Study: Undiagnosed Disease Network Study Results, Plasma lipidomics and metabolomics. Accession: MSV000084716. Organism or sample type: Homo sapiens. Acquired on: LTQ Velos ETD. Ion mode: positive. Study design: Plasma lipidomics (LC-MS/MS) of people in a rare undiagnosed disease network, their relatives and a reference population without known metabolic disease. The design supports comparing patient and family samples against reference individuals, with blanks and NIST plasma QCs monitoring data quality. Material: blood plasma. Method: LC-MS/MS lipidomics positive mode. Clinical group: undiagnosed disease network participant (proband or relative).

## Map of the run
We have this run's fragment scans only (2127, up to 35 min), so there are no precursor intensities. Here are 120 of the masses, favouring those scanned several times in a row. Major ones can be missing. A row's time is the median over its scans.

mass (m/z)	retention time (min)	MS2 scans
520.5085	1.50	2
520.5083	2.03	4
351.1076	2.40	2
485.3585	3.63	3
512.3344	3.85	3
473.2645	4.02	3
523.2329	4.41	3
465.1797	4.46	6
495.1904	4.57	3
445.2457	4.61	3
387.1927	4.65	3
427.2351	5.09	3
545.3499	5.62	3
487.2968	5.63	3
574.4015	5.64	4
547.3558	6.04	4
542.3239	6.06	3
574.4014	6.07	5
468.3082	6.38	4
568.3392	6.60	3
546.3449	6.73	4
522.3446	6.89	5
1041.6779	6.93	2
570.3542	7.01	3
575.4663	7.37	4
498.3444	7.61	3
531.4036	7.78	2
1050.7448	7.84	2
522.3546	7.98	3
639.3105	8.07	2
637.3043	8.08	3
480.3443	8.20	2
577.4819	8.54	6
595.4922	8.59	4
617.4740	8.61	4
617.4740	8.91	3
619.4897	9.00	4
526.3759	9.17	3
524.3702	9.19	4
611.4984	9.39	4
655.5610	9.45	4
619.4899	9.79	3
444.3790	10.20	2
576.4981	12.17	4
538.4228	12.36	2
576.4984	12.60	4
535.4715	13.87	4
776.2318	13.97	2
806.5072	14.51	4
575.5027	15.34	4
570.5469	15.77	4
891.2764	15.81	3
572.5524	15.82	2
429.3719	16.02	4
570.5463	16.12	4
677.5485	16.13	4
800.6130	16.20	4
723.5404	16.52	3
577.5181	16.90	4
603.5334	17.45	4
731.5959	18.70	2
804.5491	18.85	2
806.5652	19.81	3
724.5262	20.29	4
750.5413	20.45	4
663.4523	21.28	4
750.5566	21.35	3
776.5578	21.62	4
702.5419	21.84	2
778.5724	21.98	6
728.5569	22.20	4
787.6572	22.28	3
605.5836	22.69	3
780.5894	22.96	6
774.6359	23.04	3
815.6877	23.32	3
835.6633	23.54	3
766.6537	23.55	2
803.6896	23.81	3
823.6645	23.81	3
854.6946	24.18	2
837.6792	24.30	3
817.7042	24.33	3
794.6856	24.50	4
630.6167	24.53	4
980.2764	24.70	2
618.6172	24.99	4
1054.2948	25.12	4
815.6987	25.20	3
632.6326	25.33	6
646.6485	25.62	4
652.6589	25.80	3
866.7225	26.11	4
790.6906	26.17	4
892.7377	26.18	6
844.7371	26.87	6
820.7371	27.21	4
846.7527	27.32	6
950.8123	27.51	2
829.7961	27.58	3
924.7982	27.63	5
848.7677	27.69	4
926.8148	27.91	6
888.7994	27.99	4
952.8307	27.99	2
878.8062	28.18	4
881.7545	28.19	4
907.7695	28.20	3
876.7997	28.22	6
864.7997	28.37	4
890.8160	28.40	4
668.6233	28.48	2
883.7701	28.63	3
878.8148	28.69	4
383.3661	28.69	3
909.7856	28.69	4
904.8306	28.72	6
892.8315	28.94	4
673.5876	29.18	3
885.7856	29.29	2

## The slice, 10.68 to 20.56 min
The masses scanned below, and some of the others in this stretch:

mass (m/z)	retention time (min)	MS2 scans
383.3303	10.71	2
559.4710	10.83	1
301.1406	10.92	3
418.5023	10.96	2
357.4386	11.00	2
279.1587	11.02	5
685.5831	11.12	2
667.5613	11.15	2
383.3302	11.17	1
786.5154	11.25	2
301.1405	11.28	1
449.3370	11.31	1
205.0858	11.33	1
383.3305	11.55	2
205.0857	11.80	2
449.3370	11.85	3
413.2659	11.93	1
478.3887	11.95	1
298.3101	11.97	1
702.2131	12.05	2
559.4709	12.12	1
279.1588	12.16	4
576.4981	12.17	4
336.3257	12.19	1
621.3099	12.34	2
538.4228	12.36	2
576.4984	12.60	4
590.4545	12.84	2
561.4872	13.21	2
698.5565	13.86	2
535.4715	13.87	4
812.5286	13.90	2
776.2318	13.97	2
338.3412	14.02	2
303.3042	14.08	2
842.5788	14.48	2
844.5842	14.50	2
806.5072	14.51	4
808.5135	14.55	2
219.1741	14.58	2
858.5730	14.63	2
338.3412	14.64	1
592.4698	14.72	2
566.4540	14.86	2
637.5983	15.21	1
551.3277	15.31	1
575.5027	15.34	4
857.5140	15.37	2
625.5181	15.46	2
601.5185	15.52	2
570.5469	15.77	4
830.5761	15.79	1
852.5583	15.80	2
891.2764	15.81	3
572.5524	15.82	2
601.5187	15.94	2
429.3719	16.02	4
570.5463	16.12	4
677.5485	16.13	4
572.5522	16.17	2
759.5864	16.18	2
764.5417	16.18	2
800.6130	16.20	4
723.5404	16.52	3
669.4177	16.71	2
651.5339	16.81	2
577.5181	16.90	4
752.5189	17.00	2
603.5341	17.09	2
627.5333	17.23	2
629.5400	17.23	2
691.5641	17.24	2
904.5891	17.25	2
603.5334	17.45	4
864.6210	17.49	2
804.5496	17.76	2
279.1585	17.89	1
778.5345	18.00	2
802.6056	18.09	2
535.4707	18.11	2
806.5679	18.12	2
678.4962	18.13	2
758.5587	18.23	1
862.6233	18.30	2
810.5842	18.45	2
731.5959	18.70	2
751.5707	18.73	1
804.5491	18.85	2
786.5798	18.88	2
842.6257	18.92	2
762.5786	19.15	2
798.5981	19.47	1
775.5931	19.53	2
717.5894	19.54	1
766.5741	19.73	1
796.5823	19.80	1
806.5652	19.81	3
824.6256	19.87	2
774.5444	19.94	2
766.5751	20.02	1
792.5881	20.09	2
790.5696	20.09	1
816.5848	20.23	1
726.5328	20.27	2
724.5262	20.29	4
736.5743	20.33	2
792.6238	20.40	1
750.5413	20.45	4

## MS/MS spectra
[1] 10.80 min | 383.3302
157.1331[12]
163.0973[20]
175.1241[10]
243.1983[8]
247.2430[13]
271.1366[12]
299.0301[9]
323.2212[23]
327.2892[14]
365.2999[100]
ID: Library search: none. No confident formula. Low-mass fragments fit 163.0973 C8H11N4+, 157.1331 C8H17N2O+.

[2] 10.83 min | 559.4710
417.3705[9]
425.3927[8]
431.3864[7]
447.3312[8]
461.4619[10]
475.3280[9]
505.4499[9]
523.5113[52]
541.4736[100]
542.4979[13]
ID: The ion is C36H63O4+. A better scan would help confirm this. Much of the strong signal is not assigned to this ion.

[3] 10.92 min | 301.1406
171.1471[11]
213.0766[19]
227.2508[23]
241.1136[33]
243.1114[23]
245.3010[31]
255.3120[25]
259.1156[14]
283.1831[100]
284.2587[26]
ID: Tentative composition C16H22NaO4+. A better scan would help confirm this. Much of the strong signal is not assigned to this ion.

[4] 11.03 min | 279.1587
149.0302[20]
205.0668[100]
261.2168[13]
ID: The ion is C16H23O4+. A better scan would help confirm this. Much of the strong signal is not assigned to this ion.

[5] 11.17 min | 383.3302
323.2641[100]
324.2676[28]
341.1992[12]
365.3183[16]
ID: Tentative composition C27H43O+. A better scan would help confirm this. Much of the strong signal is not assigned to this ion.

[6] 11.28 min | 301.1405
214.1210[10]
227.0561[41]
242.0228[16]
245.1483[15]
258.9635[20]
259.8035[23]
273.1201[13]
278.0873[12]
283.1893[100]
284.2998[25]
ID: Tentative composition C16H22NaO4+. A better scan would help confirm this. Much of the strong signal is not assigned to this ion.

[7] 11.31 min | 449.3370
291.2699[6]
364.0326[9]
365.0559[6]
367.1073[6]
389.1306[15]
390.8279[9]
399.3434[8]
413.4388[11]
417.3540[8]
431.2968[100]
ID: Tentative composition C26H45N2O4+. A better scan would help confirm this. Much of the strong signal is not assigned to this ion.

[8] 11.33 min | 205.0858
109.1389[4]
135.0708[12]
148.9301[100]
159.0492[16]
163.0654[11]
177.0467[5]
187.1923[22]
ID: Tentative composition C12H13O3+. A better scan would help confirm this. Much of the strong signal is not assigned to this ion.

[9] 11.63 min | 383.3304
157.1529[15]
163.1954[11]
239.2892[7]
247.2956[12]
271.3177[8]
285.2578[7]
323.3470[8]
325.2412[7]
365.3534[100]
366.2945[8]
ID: Tentative composition C27H43O+. A better scan would help confirm this.

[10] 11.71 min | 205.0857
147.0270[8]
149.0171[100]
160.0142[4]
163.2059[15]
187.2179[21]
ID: Tentative composition C12H13O3+. A better scan would help confirm this. Much of the strong signal is not assigned to this ion.

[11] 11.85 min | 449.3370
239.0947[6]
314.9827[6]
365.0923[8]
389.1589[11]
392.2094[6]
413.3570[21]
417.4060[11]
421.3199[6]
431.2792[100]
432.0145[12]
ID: Tentative composition C26H45N2O4+. A better scan would help confirm this. Much of the strong signal is not assigned to this ion.

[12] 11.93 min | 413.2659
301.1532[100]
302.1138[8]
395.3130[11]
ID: Tentative composition C24H38NaO4+. Another ion of the same compound would help confirm this.

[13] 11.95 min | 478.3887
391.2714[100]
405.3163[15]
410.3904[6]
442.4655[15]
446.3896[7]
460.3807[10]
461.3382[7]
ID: Tentative composition C29H52NO4+.

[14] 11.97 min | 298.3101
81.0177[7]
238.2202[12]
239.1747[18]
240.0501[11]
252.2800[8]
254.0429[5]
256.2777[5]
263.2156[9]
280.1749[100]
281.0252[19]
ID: Tentative composition C19H40NO+. Much of the strong signal is not assigned to this ion.

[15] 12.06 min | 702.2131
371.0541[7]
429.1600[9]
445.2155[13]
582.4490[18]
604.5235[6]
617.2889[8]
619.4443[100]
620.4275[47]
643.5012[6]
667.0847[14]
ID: Reads as siloxane background ion. A better scan would help confirm this.

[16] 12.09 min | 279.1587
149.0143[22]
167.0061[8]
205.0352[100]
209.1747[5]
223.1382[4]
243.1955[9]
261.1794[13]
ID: The ion is C16H23O4+. A better scan would help confirm this. Much of the strong signal is not assigned to this ion.

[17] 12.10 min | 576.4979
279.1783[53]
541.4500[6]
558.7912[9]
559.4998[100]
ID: Tentative composition C36H66NO4+. A better scan would help confirm this.

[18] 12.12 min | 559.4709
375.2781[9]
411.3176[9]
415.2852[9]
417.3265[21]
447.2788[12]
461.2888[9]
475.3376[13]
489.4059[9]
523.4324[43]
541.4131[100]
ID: Tentative composition C36H63O4+. A better scan would help confirm this. Much of the strong signal is not assigned to this ion.

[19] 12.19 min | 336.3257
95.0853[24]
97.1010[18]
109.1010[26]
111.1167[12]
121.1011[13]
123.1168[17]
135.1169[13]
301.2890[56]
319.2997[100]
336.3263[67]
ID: The ion is C22H42NO+.
Peak assignments:
336.3263 C22H42NO+ (precursor)
319.2997 C22H39O+ (NH3 lost)
301.2890 C22H37+ (H2O + NH3 lost)
135.1169 C10H15+
123.1168 C9H15+
121.1011 C9H13+
111.1167 C8H15+
109.1010 C8H13+
97.1010 C7H13+
95.0853 C7H11+

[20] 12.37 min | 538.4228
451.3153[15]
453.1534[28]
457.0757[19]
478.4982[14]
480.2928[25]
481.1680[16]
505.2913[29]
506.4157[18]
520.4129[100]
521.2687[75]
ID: The ion is C28H61NO6P+. A better scan would help confirm this. Much of the strong signal is not assigned to this ion.

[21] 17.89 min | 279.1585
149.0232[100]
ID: Ion C16H23O4+, likely [M+H]+ of C16H22O4; structure open. Class: Benzene and substituted derivatives.
Candidates for C16H22O4 [M+H]+, with the chance of each:
0.29 Dibutyl phthalate, CCCCOC(=O)c1ccccc1C(=O)OCCCC
0.07 Diisobutyl phthalate, CC(C)COC(=O)c1ccccc1C(=O)OCC(C)C
0.06 Octyl hydrogen phthalate, CCCCCCCCOC(=O)c1ccccc1C(=O)O
0.58 none of these
Peak assignments:
149.0232 C8H5O3+

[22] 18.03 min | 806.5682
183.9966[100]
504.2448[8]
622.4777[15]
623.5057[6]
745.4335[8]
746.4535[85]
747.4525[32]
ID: The ion is C46H81NO8P+. A better scan would help confirm this. Much of the strong signal is not assigned to this ion.

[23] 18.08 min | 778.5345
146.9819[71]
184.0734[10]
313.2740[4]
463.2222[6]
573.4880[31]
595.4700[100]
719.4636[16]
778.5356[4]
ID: Tentative composition C42H78NNaO8P+. Class: Glycerophospholipids.
Peak assignments:
778.5356 C42H78NNaO8P+ (precursor)
719.4636 C39H69NaO8P+ (C3H9N lost)
573.4880 C37H65O4+
463.2222 C23H37NaO6P+
313.2740 C19H37O3+
146.9819 C2H5NaO4P+

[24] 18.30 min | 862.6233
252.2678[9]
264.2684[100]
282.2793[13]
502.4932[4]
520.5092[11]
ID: Tentatively the lipid Hex2Cer 34:1;O2 (C46H87NO13, [M+H]+).
Peak assignments:
520.5092 C34H66NO2+
282.2793 C18H36NO+
264.2684 C18H34N+
252.2678 C17H34N+

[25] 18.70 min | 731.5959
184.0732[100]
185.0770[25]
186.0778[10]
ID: Tentative composition C41H82N2O6P+. What was isolated is the M+2 isotope of that ion.

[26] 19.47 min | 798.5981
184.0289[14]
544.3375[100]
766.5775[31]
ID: Tentative composition C45H85NO8P+.
Peak assignments:
544.3375 C28H51NO7P+
184.0289 C8H9O3P+•

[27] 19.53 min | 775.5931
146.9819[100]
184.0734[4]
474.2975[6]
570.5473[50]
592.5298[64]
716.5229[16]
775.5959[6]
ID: Tentative composition C42H84N2O8P+. Class: Glycerophospholipids. A better scan would help confirm this.
Peak assignments:
775.5959 C42H84N2O8P+ (precursor)
716.5229 C39H75NO8P+ (C3H9N lost)
592.5298 C37H70NO4+
570.5473 C38H70N2O+•
474.2975 C24H45NO6P+
184.0734 C5H15NO4P+

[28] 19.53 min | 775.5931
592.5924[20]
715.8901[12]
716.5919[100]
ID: Tentative composition C42H84N2O8P+. A better scan would help confirm this.

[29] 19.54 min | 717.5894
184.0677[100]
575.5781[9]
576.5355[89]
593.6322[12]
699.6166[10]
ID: The ion is C40H82N2O6P+. Class: Sphingolipids.
Peak assignments:
593.6322 C39H81N2O+
576.5355 C37H70NO3+

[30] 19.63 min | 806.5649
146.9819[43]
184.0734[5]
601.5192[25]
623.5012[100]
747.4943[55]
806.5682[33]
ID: Probably PC 36:3, C44H82NO8P, as [M+Na]+.
Peak assignments:
806.5682 C44H82NNaO8P+ (precursor)
747.4943 C41H73NaO8P+ (C3H9N lost)
601.5192 C39H69O4+
146.9819 C2H5NaO4P+

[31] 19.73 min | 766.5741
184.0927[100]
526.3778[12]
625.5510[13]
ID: The ion is C44H81NO7P+. A better scan would help confirm this.

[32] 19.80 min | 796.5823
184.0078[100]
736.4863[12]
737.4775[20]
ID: The ion is C45H83NO8P+. A better scan would help confirm this.

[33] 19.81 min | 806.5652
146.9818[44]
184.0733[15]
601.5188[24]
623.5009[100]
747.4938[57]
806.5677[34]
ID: Probably PC 36:3, C44H82NO8P, as [M+Na]+.
Peak assignments:
806.5677 C44H82NNaO8P+ (precursor)
747.4938 C41H73NaO8P+ (C3H9N lost)
601.5188 C39H69O4+
146.9818 C2H5NaO4P+

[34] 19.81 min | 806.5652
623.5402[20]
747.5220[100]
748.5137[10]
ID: Tentative composition C44H82NNaO8P+. A better scan would help confirm this.

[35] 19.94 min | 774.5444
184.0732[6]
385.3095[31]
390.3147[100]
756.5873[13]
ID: Tentative composition C45H77NO7P+. A better scan would help confirm this.
Peak assignments:
390.3147 C28H40N+
385.3095 C26H41O2+
184.0732 C5H15NO4P+

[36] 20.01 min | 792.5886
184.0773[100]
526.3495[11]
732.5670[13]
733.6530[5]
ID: Tentative composition C46H83NO7P+.

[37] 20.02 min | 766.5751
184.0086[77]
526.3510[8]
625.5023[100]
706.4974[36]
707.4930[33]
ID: Tentative composition C44H81NO7P+. A better scan would help confirm this.

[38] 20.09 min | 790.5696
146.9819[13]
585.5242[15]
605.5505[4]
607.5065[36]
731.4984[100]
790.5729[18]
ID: Ion C44H82NNaO7P+, likely [M+Na]+ of C44H82NO7P; structure open. Class: Glycerophospholipids.
Peak assignments:
790.5729 C44H82NNaO7P+ (precursor)
731.4984 C41H73NaO7P+ (C3H9N lost)
605.5505 C39H73O4+
585.5242 C39H69O3+
146.9819 C2H5NaO4P+

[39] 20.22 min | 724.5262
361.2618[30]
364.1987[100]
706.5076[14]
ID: Tentative composition C41H75NO7P+. A better scan would help confirm this.

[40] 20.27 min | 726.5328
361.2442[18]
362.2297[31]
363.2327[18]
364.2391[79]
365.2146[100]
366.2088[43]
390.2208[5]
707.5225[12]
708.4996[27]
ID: Tentative composition C41H75NO7P+. What was isolated is the M+2 isotope of that ion.

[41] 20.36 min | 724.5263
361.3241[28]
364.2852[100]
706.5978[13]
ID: Tentative composition C41H75NO7P+. A better scan would help confirm this.
Peak assignments:
364.2852 C22H38NO3+

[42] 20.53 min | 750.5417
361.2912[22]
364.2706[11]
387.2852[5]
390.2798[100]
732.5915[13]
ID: Tentative composition C43H77NO7P+.
Peak assignments:
390.2798 C27H36NO+

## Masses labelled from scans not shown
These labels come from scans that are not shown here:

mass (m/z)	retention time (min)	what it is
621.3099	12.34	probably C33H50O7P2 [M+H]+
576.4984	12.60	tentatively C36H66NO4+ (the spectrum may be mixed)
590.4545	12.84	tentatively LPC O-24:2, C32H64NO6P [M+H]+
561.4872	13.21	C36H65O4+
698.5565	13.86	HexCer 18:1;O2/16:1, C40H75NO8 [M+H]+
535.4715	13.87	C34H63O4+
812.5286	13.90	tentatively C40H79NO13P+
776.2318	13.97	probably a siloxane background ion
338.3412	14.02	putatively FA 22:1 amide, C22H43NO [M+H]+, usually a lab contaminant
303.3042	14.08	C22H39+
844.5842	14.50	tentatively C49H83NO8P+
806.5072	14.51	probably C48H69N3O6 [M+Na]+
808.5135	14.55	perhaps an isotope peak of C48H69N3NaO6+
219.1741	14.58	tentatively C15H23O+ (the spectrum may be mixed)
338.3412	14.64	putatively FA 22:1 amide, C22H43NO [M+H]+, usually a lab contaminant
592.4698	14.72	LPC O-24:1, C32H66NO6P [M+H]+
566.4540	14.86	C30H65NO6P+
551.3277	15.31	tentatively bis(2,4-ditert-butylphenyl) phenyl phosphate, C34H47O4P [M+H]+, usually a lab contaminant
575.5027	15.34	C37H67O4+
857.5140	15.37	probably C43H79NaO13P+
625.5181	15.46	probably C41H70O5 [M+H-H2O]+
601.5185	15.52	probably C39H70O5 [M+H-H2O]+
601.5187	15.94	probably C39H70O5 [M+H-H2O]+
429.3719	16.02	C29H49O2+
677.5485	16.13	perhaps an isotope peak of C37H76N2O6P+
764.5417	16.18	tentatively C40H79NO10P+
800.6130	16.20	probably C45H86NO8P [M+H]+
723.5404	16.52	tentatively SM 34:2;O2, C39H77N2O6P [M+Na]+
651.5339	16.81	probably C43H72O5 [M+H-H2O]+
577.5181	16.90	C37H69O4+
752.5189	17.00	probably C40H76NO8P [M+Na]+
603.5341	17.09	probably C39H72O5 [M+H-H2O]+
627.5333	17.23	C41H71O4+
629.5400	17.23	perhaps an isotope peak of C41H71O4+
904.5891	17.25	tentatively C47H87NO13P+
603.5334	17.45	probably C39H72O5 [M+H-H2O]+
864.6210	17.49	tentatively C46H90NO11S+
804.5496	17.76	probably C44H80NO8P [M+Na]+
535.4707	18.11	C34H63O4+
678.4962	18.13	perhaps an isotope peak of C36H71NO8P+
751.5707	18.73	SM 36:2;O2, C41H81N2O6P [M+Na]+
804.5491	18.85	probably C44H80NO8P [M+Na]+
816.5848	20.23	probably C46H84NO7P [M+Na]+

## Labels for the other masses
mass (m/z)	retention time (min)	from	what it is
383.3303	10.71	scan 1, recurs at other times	unlabelled (perhaps background, or a peak's tail)
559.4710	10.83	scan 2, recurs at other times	probably C36H63O4+ (the spectrum may be mixed) (perhaps background, or a peak's tail)
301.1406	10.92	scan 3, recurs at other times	tentatively C16H22NaO4+ (the spectrum may be mixed) (perhaps background, or a peak's tail)
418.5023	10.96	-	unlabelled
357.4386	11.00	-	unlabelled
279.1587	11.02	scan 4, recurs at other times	probably C16H23O4+ (the spectrum may be mixed) (perhaps background, or a peak's tail)
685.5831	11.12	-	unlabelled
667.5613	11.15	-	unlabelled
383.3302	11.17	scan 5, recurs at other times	tentatively C27H43O+ (the spectrum may be mixed) (perhaps background, or a peak's tail)
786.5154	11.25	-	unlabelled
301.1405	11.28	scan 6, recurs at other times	tentatively C16H22NaO4+ (the spectrum may be mixed) (perhaps background, or a peak's tail)
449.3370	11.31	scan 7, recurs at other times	tentatively C26H45N2O4+ (the spectrum may be mixed) (perhaps background, or a peak's tail)
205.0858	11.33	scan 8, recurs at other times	tentatively C12H13O3+ (the spectrum may be mixed) (perhaps background, or a peak's tail)
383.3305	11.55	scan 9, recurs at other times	tentatively C27H43O+ (perhaps background, or a peak's tail)
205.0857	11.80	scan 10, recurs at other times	tentatively C12H13O3+ (the spectrum may be mixed) (perhaps background, or a peak's tail)
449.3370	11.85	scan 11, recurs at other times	tentatively C26H45N2O4+ (the spectrum may be mixed) (perhaps background, or a peak's tail)
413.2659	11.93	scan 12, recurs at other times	tentatively C24H38NaO4+ (perhaps background, or a peak's tail)
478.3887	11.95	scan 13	tentatively C29H52NO4+
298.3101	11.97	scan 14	tentatively C19H40NO+ (the spectrum may be mixed)
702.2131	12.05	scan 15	probably a siloxane background ion
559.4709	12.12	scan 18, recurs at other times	tentatively C36H63O4+ (the spectrum may be mixed) (perhaps background, or a peak's tail)
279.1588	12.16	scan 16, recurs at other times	probably C16H23O4+ (the spectrum may be mixed) (perhaps background, or a peak's tail)
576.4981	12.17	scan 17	tentatively C36H66NO4+
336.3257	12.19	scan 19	C22H42NO+
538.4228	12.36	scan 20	probably C28H61NO6P+ (the spectrum may be mixed)
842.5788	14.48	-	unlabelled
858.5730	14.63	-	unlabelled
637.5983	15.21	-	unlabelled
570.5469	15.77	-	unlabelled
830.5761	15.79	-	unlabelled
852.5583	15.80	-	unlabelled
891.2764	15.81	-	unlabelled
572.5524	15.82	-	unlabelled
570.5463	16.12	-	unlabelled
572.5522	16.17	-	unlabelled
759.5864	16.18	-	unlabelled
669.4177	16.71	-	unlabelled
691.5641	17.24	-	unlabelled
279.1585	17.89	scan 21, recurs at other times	probably C16H22O4 [M+H]+ (perhaps background, or a peak's tail)
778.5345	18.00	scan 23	tentatively C42H78NNaO8P+
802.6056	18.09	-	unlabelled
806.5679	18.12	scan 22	probably C46H81NO8P+ (the spectrum may be mixed)
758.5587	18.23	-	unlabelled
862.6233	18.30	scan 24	tentatively Hex2Cer 34:1;O2, C46H87NO13 [M+H]+
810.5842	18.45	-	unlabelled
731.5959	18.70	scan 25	perhaps an isotope peak of C41H82N2O6P+
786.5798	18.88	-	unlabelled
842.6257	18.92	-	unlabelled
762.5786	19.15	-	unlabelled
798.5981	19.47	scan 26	tentatively C45H85NO8P+
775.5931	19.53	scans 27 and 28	tentatively C42H84N2O8P+
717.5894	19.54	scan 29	C40H82N2O6P+
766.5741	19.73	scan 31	probably C44H81NO7P+
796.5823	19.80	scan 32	probably C45H83NO8P+
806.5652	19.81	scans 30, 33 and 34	likely PC 36:3, C44H82NO8P [M+Na]+
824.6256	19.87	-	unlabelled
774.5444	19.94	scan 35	tentatively C45H77NO7P+
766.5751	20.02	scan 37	tentatively C44H81NO7P+
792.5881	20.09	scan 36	tentatively C46H83NO7P+
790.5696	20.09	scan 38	probably C44H82NO7P [M+Na]+
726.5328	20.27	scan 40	perhaps an isotope peak of C41H75NO7P+
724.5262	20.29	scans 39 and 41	tentatively C41H75NO7P+
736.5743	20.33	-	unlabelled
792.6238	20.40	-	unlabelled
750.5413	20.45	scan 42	tentatively C43H77NO7P+